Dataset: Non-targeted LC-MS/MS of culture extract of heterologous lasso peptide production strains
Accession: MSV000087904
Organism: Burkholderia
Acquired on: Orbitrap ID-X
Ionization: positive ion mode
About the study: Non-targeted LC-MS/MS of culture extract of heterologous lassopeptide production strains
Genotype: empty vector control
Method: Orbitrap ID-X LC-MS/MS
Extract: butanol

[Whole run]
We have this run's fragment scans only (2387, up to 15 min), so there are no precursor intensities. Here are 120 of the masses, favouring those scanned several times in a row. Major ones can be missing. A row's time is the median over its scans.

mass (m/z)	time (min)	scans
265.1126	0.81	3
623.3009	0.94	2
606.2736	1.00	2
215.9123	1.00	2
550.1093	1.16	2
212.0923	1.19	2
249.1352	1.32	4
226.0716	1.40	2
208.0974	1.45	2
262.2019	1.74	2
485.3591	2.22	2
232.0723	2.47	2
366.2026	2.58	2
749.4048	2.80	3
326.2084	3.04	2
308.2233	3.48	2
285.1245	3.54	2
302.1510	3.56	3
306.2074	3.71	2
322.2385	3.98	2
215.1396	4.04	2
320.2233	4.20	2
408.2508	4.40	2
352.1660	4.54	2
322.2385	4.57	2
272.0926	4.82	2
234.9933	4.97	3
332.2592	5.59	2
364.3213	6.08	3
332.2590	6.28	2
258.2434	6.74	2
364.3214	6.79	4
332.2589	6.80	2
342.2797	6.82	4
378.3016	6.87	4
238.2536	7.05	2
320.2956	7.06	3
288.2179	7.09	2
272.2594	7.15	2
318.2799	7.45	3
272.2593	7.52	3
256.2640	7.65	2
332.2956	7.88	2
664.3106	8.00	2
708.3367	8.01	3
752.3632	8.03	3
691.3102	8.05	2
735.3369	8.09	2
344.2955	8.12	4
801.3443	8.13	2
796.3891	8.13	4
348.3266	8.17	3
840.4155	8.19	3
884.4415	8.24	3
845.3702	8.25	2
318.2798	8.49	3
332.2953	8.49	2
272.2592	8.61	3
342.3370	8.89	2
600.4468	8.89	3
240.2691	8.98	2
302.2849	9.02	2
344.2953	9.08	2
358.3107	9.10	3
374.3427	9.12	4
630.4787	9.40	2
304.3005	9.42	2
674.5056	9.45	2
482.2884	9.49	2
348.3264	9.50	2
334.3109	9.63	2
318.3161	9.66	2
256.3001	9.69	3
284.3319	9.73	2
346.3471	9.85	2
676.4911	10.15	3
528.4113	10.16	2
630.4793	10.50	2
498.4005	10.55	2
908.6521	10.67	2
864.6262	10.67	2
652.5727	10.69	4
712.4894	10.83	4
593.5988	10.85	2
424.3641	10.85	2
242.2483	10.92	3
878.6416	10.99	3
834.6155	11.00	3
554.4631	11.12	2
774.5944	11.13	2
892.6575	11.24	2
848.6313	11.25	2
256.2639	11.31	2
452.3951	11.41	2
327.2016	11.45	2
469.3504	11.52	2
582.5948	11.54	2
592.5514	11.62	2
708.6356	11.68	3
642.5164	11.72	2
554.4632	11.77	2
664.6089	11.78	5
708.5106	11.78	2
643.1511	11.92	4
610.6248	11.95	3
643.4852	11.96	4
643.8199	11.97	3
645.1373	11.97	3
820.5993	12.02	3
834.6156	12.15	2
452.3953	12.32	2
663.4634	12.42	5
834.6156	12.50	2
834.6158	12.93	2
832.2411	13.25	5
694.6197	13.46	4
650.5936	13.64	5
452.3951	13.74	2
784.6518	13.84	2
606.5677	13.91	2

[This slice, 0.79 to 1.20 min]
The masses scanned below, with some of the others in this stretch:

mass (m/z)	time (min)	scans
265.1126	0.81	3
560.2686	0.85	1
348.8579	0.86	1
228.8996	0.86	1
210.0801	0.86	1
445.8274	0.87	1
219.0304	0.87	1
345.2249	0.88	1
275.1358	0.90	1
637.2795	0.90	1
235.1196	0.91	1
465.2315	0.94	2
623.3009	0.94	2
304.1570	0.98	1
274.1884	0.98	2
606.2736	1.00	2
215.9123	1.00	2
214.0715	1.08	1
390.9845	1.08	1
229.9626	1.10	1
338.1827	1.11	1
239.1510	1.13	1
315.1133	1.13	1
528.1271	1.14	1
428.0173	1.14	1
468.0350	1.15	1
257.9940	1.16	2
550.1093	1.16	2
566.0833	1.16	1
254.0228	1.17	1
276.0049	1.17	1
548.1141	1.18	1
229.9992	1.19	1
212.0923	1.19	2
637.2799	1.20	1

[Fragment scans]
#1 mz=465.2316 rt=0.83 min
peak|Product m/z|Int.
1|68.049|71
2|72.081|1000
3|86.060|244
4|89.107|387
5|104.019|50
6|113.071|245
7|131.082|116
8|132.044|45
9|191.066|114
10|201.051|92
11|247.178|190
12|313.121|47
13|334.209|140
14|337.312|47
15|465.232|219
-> Likely formula C17H32N6O9 ([M+H]+, ion C17H33N6O9+). Likely class: Carboxylic acids and derivatives.
Candidates for C17H32N6O9 [M+H]+, with the chance of each:
- NCCCCNC(=O)C(CCCN(O)C=O)NC(=O)C(CO)NC(=O)C(N)C(O)C(=O)O (in silico), p=0.17
- something else, p=0.83
Annotated peaks:
- 465.232: precursor
- 191.066: C6H11N2O5+
- 132.044: C8H6NO+
- 131.082: C5H11N2O2+
- 113.071: C5H9N2O+
- 89.107: C4H13N2+
- 86.060: C4H8NO+
- 72.081: C4H10N+
- 68.049: C4H6N+

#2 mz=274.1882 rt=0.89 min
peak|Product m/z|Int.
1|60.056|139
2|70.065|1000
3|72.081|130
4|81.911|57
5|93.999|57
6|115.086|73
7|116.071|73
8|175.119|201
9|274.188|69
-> Likely formula C11H23N5O3 ([M+H]+, ion C11H24N5O3+). Likely class: Carboxylic acids and derivatives.
Candidates for C11H23N5O3 [M+H]+, with the chance of each:
- Arg-Val, CC(C)C(NC(=O)C(N)CCCNC(=N)N)C(=O)O, p=0.17
- something else, p=0.83
Annotated peaks:
- 274.188: precursor
- 175.119: C6H15N4O2+ loss of C5H9NO
- 116.071: C5H10NO2+ loss of C6H14N4O
- 115.086: C5H11N2O+ loss of C6H13N3O2
- 72.081: C4H10N+
- 70.065: C4H8N+

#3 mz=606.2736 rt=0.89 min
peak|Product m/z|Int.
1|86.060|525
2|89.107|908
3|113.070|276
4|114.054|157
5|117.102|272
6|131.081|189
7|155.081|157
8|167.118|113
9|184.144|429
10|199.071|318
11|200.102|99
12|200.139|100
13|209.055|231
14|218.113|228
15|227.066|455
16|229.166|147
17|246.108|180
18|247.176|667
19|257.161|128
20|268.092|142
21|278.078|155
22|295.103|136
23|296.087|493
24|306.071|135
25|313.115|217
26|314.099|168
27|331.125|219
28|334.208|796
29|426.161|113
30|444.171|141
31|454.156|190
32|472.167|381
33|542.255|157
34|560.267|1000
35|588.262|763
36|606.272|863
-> Likely formula C23H39N7O12 ([M+H]+, ion C23H40N7O12+).
Candidates for C23H39N7O12 [M+H]+, with the chance of each:
- NCCCCNC(=O)C(CCCN(O)C=O)NC(=O)C(CO)NC(=O)C(NC(=O)C(CCC=O)NC=O)C(O)C(=O)O (in silico), p=0.14
- something else, p=0.86
Annotated peaks:
- 606.272: precursor
- 588.262: C23H38N7O11+ loss of H2O
- 560.267: C22H38N7O10+ loss of CH2O2
- 542.255: C22H36N7O9+ loss of CH2O2 + H2O
- 472.167: C18H26N5O10+ loss of C5H14N2O2
- 454.156: C20H26N2O10+•
- 444.171: C17H26N5O9+ loss of C6H14N2O3
- 334.208: C13H28N5O5+
- 331.125: C12H19N4O7+
- 313.115: C12H17N4O6+
- 306.071: C13H12N3O6+
- 296.087: C12H14N3O6+
- 268.092: C11H14N3O5+
- 257.161: C11H21N4O3+
- 247.176: C10H23N4O3+
- 246.108: C9H16N3O5+
- 229.166: C10H21N4O2+
- 227.066: C9H11N2O5+
- 218.113: C8H16N3O4+
- 209.055: C9H9N2O4+
- 200.139: C9H18N3O2+
- 200.102: C8H14N3O3+
- 199.071: C8H11N2O4+
- 184.144: C9H18N3O+
- 167.118: C9H15N2O+
- 155.081: C7H11N2O2+
- 131.081: C5H11N2O2+
- 117.102: C5H13N2O+
- 114.054: C5H8NO2+
- 113.070: C5H9N2O+
- 89.107: C4H13N2+
- 86.060: C4H8NO+

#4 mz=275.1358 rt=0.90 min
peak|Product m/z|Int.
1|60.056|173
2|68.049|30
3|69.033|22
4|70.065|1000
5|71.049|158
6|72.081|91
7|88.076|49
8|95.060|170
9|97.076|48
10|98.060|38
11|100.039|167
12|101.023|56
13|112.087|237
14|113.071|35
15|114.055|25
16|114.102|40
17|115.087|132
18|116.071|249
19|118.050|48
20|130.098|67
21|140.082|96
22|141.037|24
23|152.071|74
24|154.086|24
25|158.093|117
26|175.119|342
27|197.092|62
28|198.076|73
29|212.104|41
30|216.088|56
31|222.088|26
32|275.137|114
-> Tentatively 5-carbamimidamido-2-(3-carboxypropanoylamino)pentanoic acid, NC(N)=NCCCC(NC(=O)CCC(=O)O)C(=O)O or a related isomer (C10H18N4O5, [M+H]+). Likely class: Carboxylic acids and derivatives.
Candidates for C10H18N4O5 [M+H]+, with the chance of each:
- 5-carbamimidamido-2-(3-carboxypropanoylamino)pentanoic acid, NC(N)=NCCCC(NC(=O)CCC(=O)O)C(=O)O, p=0.12
- something else, p=0.88
Annotated peaks:
- 275.137: precursor
- 212.104: C9H14N3O3+ loss of CH5NO2
- 198.076: C9H12NO4+ loss of CH7N3O
- 197.092: C9H13N2O3+ loss of CH6N2O2
- 175.119: C6H15N4O2+ loss of C4H4O3
- 158.093: C6H12N3O2+ loss of C4H7NO3
- 152.071: C8H10NO2+ loss of C2H9N3O3
- 140.082: C6H10N3O+ loss of C4H9NO4
- 130.098: C5H12N3O+ loss of C5H7NO4
- 118.050: C4H8NO3+ loss of C6H11N3O2
- 116.071: C5H10NO2+ loss of C5H9N3O3
- 115.087: C5H11N2O+ loss of C5H8N2O4
- 112.087: C5H10N3+ loss of C5H9NO5
- 101.023: C4H5O3+ loss of C6H14N4O2
- 100.039: C4H6NO2+ loss of C6H13N3O3
- 97.076: C5H9N2+ loss of C5H10N2O5
- 95.060: C5H7N2+ loss of C5H12N2O5
- 88.076: C4H10NO+ loss of C6H9N3O4
- 72.081: C4H10N+
- 71.049: C4H7O+
- 70.065: C4H8N+

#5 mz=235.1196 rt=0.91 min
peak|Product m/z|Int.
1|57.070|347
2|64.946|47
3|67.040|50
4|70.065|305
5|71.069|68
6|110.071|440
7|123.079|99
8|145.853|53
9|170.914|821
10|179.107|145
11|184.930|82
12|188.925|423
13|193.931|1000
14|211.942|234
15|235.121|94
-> The ion is C11H15N4O2+. Much of the strong signal is not assigned to this ion.

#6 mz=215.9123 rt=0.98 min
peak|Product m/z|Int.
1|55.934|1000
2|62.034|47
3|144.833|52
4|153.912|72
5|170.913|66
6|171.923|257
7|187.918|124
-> Reads as inorganic or metal-containing ion.

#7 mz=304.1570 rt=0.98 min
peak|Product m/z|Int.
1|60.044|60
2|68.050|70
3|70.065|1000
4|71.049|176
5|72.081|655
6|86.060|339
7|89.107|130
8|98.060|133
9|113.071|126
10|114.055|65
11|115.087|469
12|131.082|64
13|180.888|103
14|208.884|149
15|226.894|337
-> Small ions: 114.055 C5H8NO2+, 98.060 C5H8NO+, 89.107 C4H13N2+, 86.060 C4H8NO+, 72.081 C4H10N+, 71.049 C4H7O+, 70.065 C4H8N+, 68.050 C4H6N+, 60.044 C2H6NO+.

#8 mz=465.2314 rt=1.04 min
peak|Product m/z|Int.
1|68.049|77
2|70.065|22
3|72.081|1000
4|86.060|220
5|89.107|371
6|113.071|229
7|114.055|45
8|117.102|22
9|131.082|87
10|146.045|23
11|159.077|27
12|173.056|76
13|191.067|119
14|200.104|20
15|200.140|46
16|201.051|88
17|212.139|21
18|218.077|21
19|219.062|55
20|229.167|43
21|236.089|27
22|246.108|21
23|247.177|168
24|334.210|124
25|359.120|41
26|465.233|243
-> Likely formula C17H32N6O9 ([M+H]+, ion C17H33N6O9+). Likely class: Carboxylic acids and derivatives.
Candidates for C17H32N6O9 [M+H]+, with the chance of each:
- NCCCCNC(=O)C(CCCN(O)C=O)NC(=O)C(CO)NC(=O)C(N)C(O)C(=O)O (in silico), p=0.17
- something else, p=0.83
Annotated peaks:
- 465.233: precursor
- 219.062: C8H7N6O2+
- 131.082: C5H11N2O2+
- 114.055: C5H8NO2+
- 113.071: C5H9N2O+
- 89.107: C4H13N2+
- 86.060: C4H8NO+
- 72.081: C4H10N+
- 68.049: C4H6N+

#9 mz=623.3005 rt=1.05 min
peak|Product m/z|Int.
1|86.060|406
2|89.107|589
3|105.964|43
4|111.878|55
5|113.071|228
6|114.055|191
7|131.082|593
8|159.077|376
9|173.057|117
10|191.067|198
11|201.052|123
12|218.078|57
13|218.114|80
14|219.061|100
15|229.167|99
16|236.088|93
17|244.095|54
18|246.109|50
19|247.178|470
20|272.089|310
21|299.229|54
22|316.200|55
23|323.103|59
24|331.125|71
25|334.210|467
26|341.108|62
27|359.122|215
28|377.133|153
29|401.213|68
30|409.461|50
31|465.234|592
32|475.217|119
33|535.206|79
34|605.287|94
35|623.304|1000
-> Small ions: 159.077 C6H11N2O3+, 131.082 C5H11N2O2+, 114.055 C5H8NO2+, 113.071 C5H9N2O+, 89.107 C4H13N2+, 86.060 C4H8NO+.

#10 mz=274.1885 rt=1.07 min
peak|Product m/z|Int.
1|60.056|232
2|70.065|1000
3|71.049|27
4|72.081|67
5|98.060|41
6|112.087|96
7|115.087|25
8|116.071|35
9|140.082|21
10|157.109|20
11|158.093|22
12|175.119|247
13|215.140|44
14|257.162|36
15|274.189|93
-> Likely formula C11H23N5O3 ([M+H]+, ion C11H24N5O3+). Likely class: Carboxylic acids and derivatives.
Candidates for C11H23N5O3 [M+H]+, with the chance of each:
- Arg-Val, CC(C)C(NC(=O)C(N)CCCNC(=N)N)C(=O)O, p=0.18
- something else, p=0.82
Annotated peaks:
- 274.189: precursor
- 175.119: C6H15N4O2+ loss of C5H9NO
- 112.087: C5H10N3+ loss of C6H14N2O3
- 98.060: C5H8NO+ loss of C6H16N4O2
- 72.081: C4H10N+
- 70.065: C4H8N+

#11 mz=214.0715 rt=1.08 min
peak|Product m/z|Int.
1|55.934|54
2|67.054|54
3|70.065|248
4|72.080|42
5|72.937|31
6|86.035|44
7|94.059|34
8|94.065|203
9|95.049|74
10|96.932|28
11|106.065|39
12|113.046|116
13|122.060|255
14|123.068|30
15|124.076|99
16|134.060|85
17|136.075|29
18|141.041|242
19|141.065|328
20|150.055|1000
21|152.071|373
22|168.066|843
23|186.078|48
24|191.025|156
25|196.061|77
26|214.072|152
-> Likely formula C9H11NO5 ([M+H]+, ion C9H12NO5+).
Candidates for C9H11NO5 [M+H]+, with the chance of each:
- Cc1ncc(CO)c(C(O)C(=O)O)c1O, p=0.09
- 2-[3-hydroxy-4,5-bis(hydroxymethyl)-2-pyridinyl]acetic acid, O=C(O)Cc1ncc(CO)c(CO)c1O, p=0.08
- something else, p=0.83
Annotated peaks:
- 214.072: precursor
- 196.061: C9H10NO4+ loss of H2O
- 168.066: C8H10NO3+ loss of CH2O2
- 152.071: C8H10NO2+ loss of CH2O3
- 150.055: C8H8NO2+ loss of CH2O2 + H2O
- 134.060: C8H8NO+ loss of CH4O4
- 124.076: C7H10NO+ loss of C2H2O4
- 122.060: C7H8NO+ loss of C2H4O4
- 95.049: C6H7O+ loss of C3H5NO4
- 94.065: C6H8N+ loss of C3H4O5
- 70.065: C4H8N+ loss of C5H4O5
- 67.054: C5H7+ loss of C4H5NO5

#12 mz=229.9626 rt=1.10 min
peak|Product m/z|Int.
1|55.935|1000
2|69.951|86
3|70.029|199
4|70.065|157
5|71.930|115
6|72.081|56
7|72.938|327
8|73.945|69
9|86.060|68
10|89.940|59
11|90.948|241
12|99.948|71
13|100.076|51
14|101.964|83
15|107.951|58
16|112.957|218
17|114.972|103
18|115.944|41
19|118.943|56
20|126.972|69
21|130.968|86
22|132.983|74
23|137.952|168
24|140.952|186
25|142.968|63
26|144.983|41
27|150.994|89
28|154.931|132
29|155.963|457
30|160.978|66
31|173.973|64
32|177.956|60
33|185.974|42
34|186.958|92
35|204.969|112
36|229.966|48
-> Reads as inorganic or metal-containing ion.

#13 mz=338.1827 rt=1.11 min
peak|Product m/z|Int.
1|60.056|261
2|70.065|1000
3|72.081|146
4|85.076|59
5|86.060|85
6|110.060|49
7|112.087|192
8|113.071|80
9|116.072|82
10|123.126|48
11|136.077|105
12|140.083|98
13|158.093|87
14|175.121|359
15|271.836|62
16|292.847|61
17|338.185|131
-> Tentatively Arginyltyrosine, N=C(N)NCCCC(N)C(=O)NC(Cc1ccc(O)cc1)C(=O)O or a related isomer (C15H23N5O4, [M+H]+). Likely class: Carboxylic acids and derivatives.
Candidates for C15H23N5O4 [M+H]+, with the chance of each:
- Arginyltyrosine, N=C(N)NCCCC(N)C(=O)NC(Cc1ccc(O)cc1)C(=O)O, p=0.25
- Kyotorphin, N=C(N)NCCCC(NC(=O)C(N)Cc1ccc(O)cc1)C(=O)O, p=0.10
- something else, p=0.65
Annotated peaks:
- 338.185: precursor
- 158.093: C6H12N3O2+ loss of C9H12N2O2
- 113.071: C5H9N2O+
- 112.087: C5H10N3+
- 110.060: C6H8NO+
- 86.060: C4H8NO+
- 85.076: C4H9N2+
- 72.081: C4H10N+
- 70.065: C4H8N+

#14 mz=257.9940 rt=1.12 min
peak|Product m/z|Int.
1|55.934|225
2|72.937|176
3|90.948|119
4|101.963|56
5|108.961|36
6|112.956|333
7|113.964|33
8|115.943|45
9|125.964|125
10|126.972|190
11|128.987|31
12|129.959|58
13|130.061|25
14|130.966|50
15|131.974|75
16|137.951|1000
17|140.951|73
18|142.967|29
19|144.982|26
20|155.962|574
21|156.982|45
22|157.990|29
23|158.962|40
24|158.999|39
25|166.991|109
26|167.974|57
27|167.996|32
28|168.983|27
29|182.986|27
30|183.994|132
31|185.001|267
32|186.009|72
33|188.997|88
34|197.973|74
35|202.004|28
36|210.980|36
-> Reads as inorganic or metal-containing ion.

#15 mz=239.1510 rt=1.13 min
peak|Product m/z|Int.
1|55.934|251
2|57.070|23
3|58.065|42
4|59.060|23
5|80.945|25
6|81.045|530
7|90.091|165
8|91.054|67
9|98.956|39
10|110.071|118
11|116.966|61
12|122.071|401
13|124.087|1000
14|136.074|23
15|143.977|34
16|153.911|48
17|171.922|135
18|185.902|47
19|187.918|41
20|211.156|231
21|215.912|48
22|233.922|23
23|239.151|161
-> Likely formula C11H18N4O2 ([M+H]+, ion C11H19N4O2+).
Candidates for C11H18N4O2 [M+H]+, with the chance of each:
- Cc1ncc(CN(C=O)C(C)CCO)c(N)n1 (in silico), p=0.07
- CCC(CO)N(C=O)Cc1cnc(C)nc1N (in silico), p=0.05
- something else, p=0.88
Annotated peaks:
- 239.151: precursor
- 211.156: C10H19N4O+ loss of CO
- 124.087: C6H10N3+ loss of C5H9NO2
- 122.071: C6H8N3+ loss of C5H11NO2
- 110.071: C5H8N3+ loss of C6H11NO2
- 91.054: C7H7+ loss of C4H12N4O2
- 90.091: C4H12NO+ loss of C7H7N3O
- 81.045: C4H5N2+ loss of C7H14N2O2
- 58.065: C3H8N+ loss of C8H11N3O2

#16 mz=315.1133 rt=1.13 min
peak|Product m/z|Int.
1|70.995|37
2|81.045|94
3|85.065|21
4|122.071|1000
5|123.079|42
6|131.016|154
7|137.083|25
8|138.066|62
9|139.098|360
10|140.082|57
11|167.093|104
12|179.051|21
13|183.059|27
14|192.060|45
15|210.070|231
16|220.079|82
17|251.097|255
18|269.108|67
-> Tentative composition C12H19N4O4S+.
Candidates for C12H18N4O4S [M+H]+, with the chance of each:
- CC(=C(CCO)S(=O)O)N(C=O)Cc1cnc(C)nc1N, p=0.12
- something else, p=0.88
Annotated peaks:
- 251.097: C11H15N4OS+ loss of CH2O2 + H2O
- 210.070: C9H12N3OS+ loss of C3H7NO3
- 192.060: C9H10N3S+ loss of C3H9NO4
- 167.093: C7H11N4O+ loss of C5H8O3S
- 140.082: C6H10N3O+ loss of C6H9NO3S
- 139.098: C6H11N4+ loss of C6H8O4S
- 138.066: C6H8N3O+ loss of C6H11NO3S
- 131.016: C5H7O2S+ loss of C7H12N4O2
- 122.071: C6H8N3+ loss of C6H11NO4S
- 81.045: C4H5N2+

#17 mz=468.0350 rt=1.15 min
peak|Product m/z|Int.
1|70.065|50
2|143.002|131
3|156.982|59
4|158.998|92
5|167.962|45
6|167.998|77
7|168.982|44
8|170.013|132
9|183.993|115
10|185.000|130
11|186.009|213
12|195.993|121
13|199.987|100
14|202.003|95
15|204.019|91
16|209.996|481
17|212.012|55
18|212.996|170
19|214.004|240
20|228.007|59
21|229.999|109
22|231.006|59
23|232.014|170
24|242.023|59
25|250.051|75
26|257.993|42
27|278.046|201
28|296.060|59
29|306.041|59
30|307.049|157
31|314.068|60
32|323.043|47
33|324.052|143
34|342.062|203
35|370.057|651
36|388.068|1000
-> Losses from the precursor: HPO3 to 388.068, H3PO4 to 370.057.

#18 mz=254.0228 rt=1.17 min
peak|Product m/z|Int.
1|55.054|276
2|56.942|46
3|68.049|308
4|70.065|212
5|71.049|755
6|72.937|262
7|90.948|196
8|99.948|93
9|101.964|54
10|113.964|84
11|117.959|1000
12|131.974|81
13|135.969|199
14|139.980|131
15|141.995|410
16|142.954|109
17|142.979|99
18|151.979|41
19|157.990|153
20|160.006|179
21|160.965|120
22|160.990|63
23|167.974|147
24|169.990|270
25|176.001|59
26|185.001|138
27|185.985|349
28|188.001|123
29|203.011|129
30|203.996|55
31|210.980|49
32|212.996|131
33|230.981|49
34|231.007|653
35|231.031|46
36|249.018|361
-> Small ions: 68.049 C4H6N+.

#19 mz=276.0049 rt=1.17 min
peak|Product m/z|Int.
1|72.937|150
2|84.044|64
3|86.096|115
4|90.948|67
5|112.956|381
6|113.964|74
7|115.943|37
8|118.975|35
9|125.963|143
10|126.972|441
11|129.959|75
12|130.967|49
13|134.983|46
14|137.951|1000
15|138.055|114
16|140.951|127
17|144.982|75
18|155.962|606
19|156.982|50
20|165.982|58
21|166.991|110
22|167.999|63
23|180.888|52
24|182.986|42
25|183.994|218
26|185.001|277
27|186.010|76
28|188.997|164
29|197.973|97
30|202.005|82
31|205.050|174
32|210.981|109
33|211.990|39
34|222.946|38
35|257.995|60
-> Reads as inorganic or metal-containing ion.

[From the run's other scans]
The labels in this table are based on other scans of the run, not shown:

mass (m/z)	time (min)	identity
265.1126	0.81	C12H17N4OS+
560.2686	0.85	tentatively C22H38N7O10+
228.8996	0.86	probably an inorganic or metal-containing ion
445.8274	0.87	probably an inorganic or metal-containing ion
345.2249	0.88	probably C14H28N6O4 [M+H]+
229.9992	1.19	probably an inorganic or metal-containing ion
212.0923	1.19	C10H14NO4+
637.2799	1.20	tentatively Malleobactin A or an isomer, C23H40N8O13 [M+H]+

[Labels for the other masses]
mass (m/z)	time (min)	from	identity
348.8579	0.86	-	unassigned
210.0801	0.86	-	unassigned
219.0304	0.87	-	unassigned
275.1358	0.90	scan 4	tentatively 5-carbamimidamido-2-(3-carboxypropanoylamino)pentanoic acid or an isomer, C10H18N4O5 [M+H]+
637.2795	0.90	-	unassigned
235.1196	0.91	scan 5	probably C11H15N4O2+ (the spectrum may be mixed)
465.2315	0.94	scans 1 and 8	probably C17H32N6O9 [M+H]+
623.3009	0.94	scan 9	unassigned
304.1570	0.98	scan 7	unassigned
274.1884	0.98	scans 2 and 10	probably C11H23N5O3 [M+H]+
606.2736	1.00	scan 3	probably C23H39N7O12 [M+H]+
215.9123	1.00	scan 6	probably an inorganic or metal-containing ion
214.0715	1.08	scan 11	probably C9H11NO5 [M+H]+
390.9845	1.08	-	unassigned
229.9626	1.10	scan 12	probably an inorganic or metal-containing ion
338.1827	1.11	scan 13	tentatively Arginyltyrosine or an isomer, C15H23N5O4 [M+H]+
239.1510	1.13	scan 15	probably C11H18N4O2 [M+H]+
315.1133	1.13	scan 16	tentatively C12H19N4O4S+
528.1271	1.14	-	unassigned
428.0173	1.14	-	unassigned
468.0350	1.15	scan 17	unassigned
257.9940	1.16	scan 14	probably an inorganic or metal-containing ion
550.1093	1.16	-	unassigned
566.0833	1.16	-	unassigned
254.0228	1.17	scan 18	unassigned
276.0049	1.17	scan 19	probably an inorganic or metal-containing ion
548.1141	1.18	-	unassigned